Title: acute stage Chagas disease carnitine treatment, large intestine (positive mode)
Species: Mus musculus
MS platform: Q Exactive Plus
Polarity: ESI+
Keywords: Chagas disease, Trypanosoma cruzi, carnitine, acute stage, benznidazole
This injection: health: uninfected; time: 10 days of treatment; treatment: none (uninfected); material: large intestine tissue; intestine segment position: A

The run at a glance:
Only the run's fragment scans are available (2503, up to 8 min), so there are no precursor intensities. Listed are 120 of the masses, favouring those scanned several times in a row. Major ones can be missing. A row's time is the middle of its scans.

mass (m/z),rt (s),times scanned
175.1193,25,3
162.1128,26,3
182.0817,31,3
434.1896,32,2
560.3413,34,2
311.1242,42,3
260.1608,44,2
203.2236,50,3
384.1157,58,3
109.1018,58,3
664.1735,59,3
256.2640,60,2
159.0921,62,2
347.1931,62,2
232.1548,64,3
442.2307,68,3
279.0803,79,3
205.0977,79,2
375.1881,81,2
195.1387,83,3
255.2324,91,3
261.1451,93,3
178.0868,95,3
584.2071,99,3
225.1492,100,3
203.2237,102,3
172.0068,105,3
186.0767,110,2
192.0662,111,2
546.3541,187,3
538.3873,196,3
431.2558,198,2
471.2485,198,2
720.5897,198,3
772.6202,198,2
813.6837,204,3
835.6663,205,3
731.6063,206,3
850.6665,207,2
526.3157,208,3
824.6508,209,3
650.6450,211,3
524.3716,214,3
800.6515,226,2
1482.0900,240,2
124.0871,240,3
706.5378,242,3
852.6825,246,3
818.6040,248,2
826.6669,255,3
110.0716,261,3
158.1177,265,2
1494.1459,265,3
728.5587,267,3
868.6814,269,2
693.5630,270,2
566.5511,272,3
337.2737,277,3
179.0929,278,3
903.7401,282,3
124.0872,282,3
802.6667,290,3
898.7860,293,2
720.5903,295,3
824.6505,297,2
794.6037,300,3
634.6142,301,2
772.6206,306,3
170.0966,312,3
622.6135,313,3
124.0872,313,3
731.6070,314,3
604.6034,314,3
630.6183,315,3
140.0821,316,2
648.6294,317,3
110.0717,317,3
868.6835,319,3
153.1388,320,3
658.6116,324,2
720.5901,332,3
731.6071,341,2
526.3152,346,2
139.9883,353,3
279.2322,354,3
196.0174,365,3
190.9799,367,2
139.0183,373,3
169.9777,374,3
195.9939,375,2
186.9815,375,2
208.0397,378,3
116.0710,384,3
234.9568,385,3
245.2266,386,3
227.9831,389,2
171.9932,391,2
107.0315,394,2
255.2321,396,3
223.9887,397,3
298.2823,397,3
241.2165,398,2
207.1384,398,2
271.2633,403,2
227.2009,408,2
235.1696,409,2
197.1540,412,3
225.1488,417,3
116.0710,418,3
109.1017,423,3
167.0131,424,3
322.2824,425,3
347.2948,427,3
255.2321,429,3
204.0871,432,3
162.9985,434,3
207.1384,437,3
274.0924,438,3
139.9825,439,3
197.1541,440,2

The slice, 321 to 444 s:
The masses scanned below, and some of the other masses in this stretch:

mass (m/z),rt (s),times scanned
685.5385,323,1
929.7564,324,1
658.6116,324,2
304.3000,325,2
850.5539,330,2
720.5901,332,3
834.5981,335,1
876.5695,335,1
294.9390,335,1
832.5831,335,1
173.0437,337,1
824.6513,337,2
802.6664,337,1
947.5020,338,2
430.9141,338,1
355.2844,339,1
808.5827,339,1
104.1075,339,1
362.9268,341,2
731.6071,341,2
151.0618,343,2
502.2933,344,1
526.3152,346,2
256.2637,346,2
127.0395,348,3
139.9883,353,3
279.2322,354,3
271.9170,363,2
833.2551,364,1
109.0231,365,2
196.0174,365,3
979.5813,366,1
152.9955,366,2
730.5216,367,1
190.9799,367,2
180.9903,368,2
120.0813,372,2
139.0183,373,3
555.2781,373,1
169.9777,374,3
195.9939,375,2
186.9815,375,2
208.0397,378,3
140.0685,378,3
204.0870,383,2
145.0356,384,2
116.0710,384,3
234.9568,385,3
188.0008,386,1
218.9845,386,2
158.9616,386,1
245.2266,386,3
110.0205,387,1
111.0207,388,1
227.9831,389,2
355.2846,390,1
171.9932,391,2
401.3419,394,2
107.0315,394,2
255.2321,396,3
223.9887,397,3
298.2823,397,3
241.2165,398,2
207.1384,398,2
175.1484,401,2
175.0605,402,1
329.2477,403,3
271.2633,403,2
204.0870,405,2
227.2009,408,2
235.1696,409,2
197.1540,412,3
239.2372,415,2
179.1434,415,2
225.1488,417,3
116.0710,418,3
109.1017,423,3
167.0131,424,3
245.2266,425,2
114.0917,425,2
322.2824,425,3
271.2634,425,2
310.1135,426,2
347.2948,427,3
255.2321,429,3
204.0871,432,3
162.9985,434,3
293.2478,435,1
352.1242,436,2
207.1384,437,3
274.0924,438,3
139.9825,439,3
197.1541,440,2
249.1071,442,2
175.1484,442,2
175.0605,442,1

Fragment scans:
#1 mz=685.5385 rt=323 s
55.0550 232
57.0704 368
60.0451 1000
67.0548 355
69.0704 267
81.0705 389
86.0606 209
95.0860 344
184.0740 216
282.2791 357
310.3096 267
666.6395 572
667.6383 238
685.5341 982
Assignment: Low-mass fragments fit 95.0860 C7H11+, 86.0606 C4H8NO+, 81.0705 C6H9+, 69.0704 C5H9+, 67.0548 C5H7+, 60.0451 C2H6NO+, 57.0704 C4H9+, 55.0550 C4H7+.

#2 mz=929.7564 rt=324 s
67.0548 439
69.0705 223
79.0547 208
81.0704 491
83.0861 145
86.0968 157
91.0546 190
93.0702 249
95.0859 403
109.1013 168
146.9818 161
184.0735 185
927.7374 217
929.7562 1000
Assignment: Low-mass fragments fit 109.1013 C8H13+, 95.0859 C7H11+, 93.0702 C7H9+, 91.0546 C7H7+, 86.0968 C5H12N+, 83.0861 C6H11+, 81.0704 C6H9+, 79.0547 C6H7+, 69.0705 C5H9+, 67.0548 C5H7+. Commonly read as 91.0546 (benzyl or tropylium), though other structures fit.

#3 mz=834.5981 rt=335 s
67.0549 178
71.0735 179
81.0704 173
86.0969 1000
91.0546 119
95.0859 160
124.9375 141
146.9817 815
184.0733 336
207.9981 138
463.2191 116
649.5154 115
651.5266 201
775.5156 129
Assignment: C46H86NNaO8P+; most likely C46H86NO8P as [M+Na]+. No structure assigned. Estimated probability 0.80. Class: Glycerophospholipids.
Fragment ions:
207.9981 = C3H8NNaO6P+
146.9817 = C2H5NaO4P+
95.0859 = C7H11+
91.0546 = C7H7+
86.0969 = C5H12N+
81.0704 = C6H9+
67.0549 = C5H7+

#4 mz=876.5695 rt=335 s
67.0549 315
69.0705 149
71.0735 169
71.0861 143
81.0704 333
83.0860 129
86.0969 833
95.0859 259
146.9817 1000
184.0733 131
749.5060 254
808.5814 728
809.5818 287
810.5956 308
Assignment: Low-mass fragments fit 95.0859 C7H11+, 86.0969 C5H12N+, 83.0860 C6H11+, 81.0704 C6H9+, 71.0861 C5H11+, 69.0705 C5H9+, 67.0549 C5H7+.

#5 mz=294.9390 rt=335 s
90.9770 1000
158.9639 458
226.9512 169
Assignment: Likely salt cluster ion. Estimated probability 0.80.

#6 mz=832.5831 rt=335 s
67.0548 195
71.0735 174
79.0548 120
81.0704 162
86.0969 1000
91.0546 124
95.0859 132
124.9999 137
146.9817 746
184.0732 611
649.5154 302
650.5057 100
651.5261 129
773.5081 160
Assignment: Ion formula probably C46H84NNaO8P+. Estimated probability 0.57. Class: Glycerophospholipids.
Fragment ions:
773.5081 = C43H75NaO8P+ (C3H9N lost)
146.9817 = C2H5NaO4P+
95.0859 = C7H11+
91.0546 = C7H7+
86.0969 = C5H12N+
81.0704 = C6H9+
79.0548 = C6H7+
67.0548 = C5H7+

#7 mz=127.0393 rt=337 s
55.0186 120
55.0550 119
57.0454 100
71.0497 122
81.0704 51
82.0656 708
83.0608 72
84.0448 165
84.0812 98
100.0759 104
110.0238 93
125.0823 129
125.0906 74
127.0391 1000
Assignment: Low-mass fragments fit 71.0497 C4H7O+, 57.0454 C2H5N2+, 55.0550 C4H7+, 55.0186 C3H3O+.

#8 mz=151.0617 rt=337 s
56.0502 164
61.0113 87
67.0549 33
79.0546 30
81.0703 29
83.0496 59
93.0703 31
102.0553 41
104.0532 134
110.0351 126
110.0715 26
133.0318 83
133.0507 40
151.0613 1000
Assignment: Ion formula C6H7N4O+; adduct and structure open.

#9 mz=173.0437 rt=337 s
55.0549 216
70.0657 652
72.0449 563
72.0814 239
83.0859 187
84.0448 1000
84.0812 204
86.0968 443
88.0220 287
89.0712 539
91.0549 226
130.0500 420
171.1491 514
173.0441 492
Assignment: Ion formula C6H6N4NaO+; adduct and structure open. Another ion of the same compound would help confirm this. Much of the strong signal is not assigned to this ion.

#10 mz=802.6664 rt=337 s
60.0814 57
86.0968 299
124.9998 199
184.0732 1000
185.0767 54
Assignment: Low-mass fragments fit 86.0968 C5H12N+, 60.0814 C3H10N+.

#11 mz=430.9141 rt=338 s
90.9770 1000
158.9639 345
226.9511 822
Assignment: Likely salt cluster ion. Estimated probability 0.80.

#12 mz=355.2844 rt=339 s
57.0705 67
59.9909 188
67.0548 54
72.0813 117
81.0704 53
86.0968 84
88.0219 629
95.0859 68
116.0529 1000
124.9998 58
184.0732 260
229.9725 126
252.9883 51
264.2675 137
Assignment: Ion formula probably C21H39O4+. A better scan would help confirm this. Much of the strong signal is not assigned to this ion.

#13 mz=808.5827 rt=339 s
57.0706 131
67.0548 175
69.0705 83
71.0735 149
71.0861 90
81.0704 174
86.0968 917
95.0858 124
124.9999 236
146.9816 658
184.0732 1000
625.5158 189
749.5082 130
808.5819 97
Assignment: Ion formula probably C44H84NNaO8P+. Estimated probability 0.52. Class: Glycerophospholipids.
Fragment ions:
808.5819 = precursor
749.5082 = C41H75NaO8P+ (C3H9N lost)
146.9816 = C2H5NaO4P+
95.0858 = C7H11+
86.0968 = C5H12N+
81.0704 = C6H9+
71.0861 = C5H11+
69.0705 = C5H9+
67.0548 = C5H7+
57.0706 = C4H9+

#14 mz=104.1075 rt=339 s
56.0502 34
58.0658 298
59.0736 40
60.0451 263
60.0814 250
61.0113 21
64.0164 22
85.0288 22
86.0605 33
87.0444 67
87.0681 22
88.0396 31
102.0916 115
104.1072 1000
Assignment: Ion formula probably C5H14NO+. May be an in-source fragment. Estimated probability 0.83.
Fragment ions:
104.1072 = precursor
60.0814 = C3H10N+ (C2H4O lost)
60.0451 = C2H6NO+ (C3H8 lost)
58.0658 = C3H8N+ (C2H6O lost)
56.0502 = C3H6N+

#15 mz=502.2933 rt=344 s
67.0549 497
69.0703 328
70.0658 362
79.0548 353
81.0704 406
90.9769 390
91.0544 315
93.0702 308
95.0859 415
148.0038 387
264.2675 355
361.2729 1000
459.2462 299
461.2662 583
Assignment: Ion formula probably C25H45NO7P+. Estimated probability 0.66.
Fragment ions:
461.2662 = C23H42O7P+ (C2H3N lost)
361.2729 = C23H37O3+
95.0859 = C7H11+
93.0702 = C7H9+
91.0544 = C7H7+
81.0704 = C6H9+
79.0548 = C6H7+
70.0658 = C4H8N+
69.0703 = C5H9+
67.0549 = C5H7+

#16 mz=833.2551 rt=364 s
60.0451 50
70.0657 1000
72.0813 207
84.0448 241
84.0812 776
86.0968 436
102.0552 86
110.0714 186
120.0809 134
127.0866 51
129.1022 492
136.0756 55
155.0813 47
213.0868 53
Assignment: Low-mass fragments fit 120.0809 C8H10N+, 110.0714 C5H8N3+, 102.0552 C4H8NO2+, 86.0968 C5H12N+, 84.0812 C5H10N+, 84.0448 C4H6NO+, 72.0813 C4H10N+, 70.0657 C4H8N+. Commonly read as 110.0714 (histidine immonium), 84.0812 (lysine or pipecolate immonium), 84.0448 (glutamate or glutamine fragment), though other structures fit.

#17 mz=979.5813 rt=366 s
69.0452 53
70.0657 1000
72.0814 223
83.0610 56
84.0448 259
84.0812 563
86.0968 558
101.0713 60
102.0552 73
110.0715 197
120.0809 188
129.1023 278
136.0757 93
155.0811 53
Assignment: Low-mass fragments fit 120.0809 C8H10N+, 110.0715 C5H8N3+, 102.0552 C4H8NO2+, 101.0713 C4H9N2O+, 86.0968 C5H12N+, 84.0812 C5H10N+, 84.0448 C4H6NO+, 83.0610 C4H7N2+, 72.0814 C4H10N+, 70.0657 C4H8N+, 69.0452 C3H5N2+. Commonly read as 120.0809 (phenylalanine immonium), 110.0715 (histidine immonium), 86.0968 (leucine or isoleucine immonium), though other structures fit.

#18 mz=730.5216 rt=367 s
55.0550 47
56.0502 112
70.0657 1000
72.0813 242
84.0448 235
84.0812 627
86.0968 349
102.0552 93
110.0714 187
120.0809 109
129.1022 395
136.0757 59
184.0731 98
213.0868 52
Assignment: Low-mass fragments fit 120.0809 C8H10N+, 110.0714 C5H8N3+, 102.0552 C4H8NO2+, 86.0968 C5H12N+, 84.0812 C5H10N+, 84.0448 C4H6NO+, 72.0813 C4H10N+, 70.0657 C4H8N+, 56.0502 C3H6N+. Commonly read as 110.0714 (histidine immonium), 84.0812 (lysine or pipecolate immonium), 84.0448 (glutamate or glutamine fragment), though other structures fit.

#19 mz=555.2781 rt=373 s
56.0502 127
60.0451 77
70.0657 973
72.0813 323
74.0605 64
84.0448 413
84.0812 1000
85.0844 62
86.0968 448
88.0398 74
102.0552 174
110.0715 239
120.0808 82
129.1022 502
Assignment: Low-mass fragments fit 120.0808 C8H10N+, 110.0715 C5H8N3+, 102.0552 C4H8NO2+, 88.0398 C3H6NO2+, 86.0968 C5H12N+, 84.0812 C5H10N+, 84.0448 C4H6NO+, 74.0605 C3H8NO+, 72.0813 C4H10N+, 70.0657 C4H8N+, 60.0451 C2H6NO+, 56.0502 C3H6N+. Commonly read as 110.0715 (histidine immonium), 86.0968 (leucine or isoleucine immonium), 84.0812 (lysine or pipecolate immonium), though other structures fit.

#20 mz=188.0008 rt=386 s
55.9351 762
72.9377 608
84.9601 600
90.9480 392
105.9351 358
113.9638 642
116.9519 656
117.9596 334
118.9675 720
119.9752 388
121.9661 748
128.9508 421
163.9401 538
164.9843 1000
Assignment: Likely inorganic or metal-containing ion. Estimated probability 0.80.

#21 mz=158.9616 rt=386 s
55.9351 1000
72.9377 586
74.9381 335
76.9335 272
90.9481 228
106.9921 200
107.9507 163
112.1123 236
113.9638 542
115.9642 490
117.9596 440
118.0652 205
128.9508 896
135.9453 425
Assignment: Likely salt cluster ion. Estimated probability 0.80.

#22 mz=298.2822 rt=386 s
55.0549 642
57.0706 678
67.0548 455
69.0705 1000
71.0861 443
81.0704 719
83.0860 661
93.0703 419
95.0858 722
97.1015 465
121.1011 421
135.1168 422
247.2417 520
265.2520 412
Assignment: Low-mass fragments fit 97.1015 C7H13+, 95.0858 C7H11+, 93.0703 C7H9+, 83.0860 C6H11+, 81.0704 C6H9+, 71.0861 C5H11+, 69.0705 C5H9+, 67.0548 C5H7+, 57.0706 C4H9+, 55.0549 C4H7+.

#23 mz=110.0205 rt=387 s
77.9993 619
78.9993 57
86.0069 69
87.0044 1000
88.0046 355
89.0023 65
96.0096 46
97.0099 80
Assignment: Likely inorganic or metal-containing ion. Estimated probability 0.91.

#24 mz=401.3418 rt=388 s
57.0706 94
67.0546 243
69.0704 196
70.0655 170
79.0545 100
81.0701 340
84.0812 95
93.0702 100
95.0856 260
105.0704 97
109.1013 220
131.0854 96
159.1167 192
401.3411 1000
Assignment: Low-mass fragments fit 159.1167 C12H15+, 131.0854 C10H11+, 109.1013 C8H13+, 105.0704 C8H9+, 95.0856 C7H11+, 93.0702 C7H9+, 84.0812 C5H10N+, 81.0701 C6H9+, 79.0545 C6H7+, 70.0655 C4H8N+, 69.0704 C5H9+, 67.0546 C5H7+, 57.0706 C4H9+. Commonly read as 84.0812 (lysine or pipecolate immonium), 70.0655 (proline immonium), though other structures fit.

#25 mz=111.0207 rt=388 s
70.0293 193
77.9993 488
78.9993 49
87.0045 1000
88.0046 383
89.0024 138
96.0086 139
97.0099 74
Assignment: Low-mass fragments fit 96.0086 C4H2NO2+.

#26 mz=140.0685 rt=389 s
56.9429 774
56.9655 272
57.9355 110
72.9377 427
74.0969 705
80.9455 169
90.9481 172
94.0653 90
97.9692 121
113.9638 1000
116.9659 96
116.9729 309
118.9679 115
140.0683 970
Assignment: Likely inorganic or metal-containing ion. A better scan would help confirm this. Estimated probability 0.78.

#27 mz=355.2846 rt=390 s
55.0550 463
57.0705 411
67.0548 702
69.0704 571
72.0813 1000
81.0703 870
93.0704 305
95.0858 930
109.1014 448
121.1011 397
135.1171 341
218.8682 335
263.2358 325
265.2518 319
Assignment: Low-mass fragments fit 135.1171 C10H15+, 121.1011 C9H13+, 109.1014 C8H13+, 95.0858 C7H11+, 93.0704 C7H9+, 81.0703 C6H9+, 72.0813 C4H10N+, 69.0704 C5H9+, 67.0548 C5H7+, 57.0705 C4H9+, 55.0550 C4H7+.

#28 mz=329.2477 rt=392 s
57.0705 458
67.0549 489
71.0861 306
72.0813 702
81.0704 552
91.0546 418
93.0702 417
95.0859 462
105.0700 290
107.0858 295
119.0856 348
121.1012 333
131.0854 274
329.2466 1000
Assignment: Ion formula C22H33O2+; adduct and structure open. Estimated probability 1.00.
Fragment ions:
329.2466 = precursor
131.0854 = C10H11+
121.1012 = C9H13+
119.0856 = C9H11+
107.0858 = C8H11+
105.0700 = C8H9+
95.0859 = C7H11+
93.0702 = C7H9+
91.0546 = C7H7+
81.0704 = C6H9+
71.0861 = C5H11+
67.0549 = C5H7+
57.0705 = C4H9+

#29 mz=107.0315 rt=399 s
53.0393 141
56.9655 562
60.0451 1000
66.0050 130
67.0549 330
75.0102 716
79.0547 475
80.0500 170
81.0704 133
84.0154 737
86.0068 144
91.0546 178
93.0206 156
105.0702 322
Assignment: Unknown.

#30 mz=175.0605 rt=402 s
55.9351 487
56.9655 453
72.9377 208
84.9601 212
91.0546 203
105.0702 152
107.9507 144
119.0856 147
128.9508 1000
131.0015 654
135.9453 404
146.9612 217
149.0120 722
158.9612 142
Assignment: Low-mass fragments fit 105.0702 C8H9+.

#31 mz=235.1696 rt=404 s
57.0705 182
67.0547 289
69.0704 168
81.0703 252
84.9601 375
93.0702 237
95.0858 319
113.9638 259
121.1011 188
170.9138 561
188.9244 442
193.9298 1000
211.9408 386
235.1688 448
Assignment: Ion formula C15H23O2+; adduct and structure open.

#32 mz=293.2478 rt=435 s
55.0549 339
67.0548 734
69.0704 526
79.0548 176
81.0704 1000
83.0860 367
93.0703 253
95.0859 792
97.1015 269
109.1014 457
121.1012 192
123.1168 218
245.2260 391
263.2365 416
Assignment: A weak lead: FA 18:3 methyl ester, C19H32O2, [M+H]+. Estimated probability 0.56.
Fragment ions:
263.2365 = C18H31O+ (CH2O lost)
245.2260 = C18H29+ (CH4O2 lost)
123.1168 = C9H15+
121.1012 = C9H13+
109.1014 = C8H13+
97.1015 = C7H13+
95.0859 = C7H11+
93.0703 = C7H9+
83.0860 = C6H11+
81.0704 = C6H9+
79.0548 = C6H7+
69.0704 = C5H9+
67.0548 = C5H7+
55.0549 = C4H7+

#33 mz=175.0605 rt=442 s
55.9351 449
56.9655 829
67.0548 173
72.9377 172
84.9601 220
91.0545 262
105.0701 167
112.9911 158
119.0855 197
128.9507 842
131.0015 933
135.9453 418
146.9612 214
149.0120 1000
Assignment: Low-mass fragments fit 105.0701 C8H9+, 67.0548 C5H7+.

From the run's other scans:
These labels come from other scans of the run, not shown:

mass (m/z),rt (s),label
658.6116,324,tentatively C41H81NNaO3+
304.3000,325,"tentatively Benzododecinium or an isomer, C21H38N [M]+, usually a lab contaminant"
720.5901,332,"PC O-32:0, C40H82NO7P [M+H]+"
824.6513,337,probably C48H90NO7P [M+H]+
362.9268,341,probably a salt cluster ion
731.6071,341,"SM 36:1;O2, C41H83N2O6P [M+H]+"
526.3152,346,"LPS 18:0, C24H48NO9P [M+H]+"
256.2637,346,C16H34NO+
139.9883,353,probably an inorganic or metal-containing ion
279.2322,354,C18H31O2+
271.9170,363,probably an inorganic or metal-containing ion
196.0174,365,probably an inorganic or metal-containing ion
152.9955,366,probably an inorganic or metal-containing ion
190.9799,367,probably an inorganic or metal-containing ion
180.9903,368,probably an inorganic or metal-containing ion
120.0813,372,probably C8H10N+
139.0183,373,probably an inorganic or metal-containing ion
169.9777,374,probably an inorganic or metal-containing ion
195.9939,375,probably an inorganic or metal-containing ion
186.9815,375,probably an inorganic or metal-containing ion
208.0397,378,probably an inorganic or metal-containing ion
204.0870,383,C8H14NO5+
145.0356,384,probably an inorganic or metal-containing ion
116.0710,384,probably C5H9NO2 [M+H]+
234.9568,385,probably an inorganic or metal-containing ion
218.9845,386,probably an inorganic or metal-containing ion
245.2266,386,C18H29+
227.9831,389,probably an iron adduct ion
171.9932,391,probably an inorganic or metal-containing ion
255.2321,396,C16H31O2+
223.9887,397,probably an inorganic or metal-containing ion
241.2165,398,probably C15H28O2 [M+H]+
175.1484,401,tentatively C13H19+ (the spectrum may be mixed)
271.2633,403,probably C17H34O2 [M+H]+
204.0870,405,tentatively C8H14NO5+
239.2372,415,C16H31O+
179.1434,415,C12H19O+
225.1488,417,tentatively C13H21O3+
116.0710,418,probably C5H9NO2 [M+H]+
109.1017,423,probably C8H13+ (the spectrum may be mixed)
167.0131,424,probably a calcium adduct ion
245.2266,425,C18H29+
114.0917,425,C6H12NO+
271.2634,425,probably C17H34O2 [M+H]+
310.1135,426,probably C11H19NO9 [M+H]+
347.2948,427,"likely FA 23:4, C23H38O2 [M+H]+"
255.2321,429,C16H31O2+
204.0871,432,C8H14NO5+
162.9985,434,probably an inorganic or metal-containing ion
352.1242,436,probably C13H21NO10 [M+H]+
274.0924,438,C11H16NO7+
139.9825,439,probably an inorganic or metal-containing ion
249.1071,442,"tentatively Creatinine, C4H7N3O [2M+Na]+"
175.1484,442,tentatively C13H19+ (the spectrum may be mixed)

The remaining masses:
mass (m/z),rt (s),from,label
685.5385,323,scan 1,unknown
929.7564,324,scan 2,unknown
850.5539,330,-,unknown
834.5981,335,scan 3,probably C46H86NO8P [M+Na]+
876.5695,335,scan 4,unknown
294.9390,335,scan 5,probably a salt cluster ion
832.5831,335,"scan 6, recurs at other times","tentatively C46H84NNaO8P+ (perhaps background, or a peak's tail)"
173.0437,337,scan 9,probably C6H6N4NaO+ (the spectrum may be mixed)
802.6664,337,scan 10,unknown
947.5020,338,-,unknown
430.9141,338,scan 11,probably a salt cluster ion
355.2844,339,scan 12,tentatively C21H39O4+ (the spectrum may be mixed)
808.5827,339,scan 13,tentatively C44H84NNaO8P+
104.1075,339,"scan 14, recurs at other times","tentatively C5H14NO+ (perhaps background, or a peak's tail)"
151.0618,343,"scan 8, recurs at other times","probably C6H7N4O+ (perhaps background, or a peak's tail)"
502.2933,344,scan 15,tentatively C25H45NO7P+
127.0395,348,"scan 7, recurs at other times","unknown (perhaps background, or a peak's tail)"
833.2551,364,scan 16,unknown
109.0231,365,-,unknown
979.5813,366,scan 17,unknown
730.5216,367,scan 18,unknown
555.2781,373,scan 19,unknown
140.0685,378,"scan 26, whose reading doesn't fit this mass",unknown
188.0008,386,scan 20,probably an inorganic or metal-containing ion
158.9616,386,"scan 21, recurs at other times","probably a salt cluster ion (perhaps background, or a peak's tail)"
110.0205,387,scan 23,probably an inorganic or metal-containing ion
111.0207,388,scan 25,unknown
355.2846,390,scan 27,unknown
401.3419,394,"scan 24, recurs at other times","unknown (perhaps background, or a peak's tail)"
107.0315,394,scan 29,unknown
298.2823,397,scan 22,unknown
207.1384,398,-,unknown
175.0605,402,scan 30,unknown
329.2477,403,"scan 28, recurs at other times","C22H33O2+ (perhaps background, or a peak's tail)"
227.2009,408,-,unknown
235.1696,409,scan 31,probably C15H23O2+
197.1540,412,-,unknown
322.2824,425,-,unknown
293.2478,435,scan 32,"tentatively FA 18:3 methyl ester, C19H32O2 [M+H]+"
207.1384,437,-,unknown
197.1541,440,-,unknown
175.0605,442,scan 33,unknown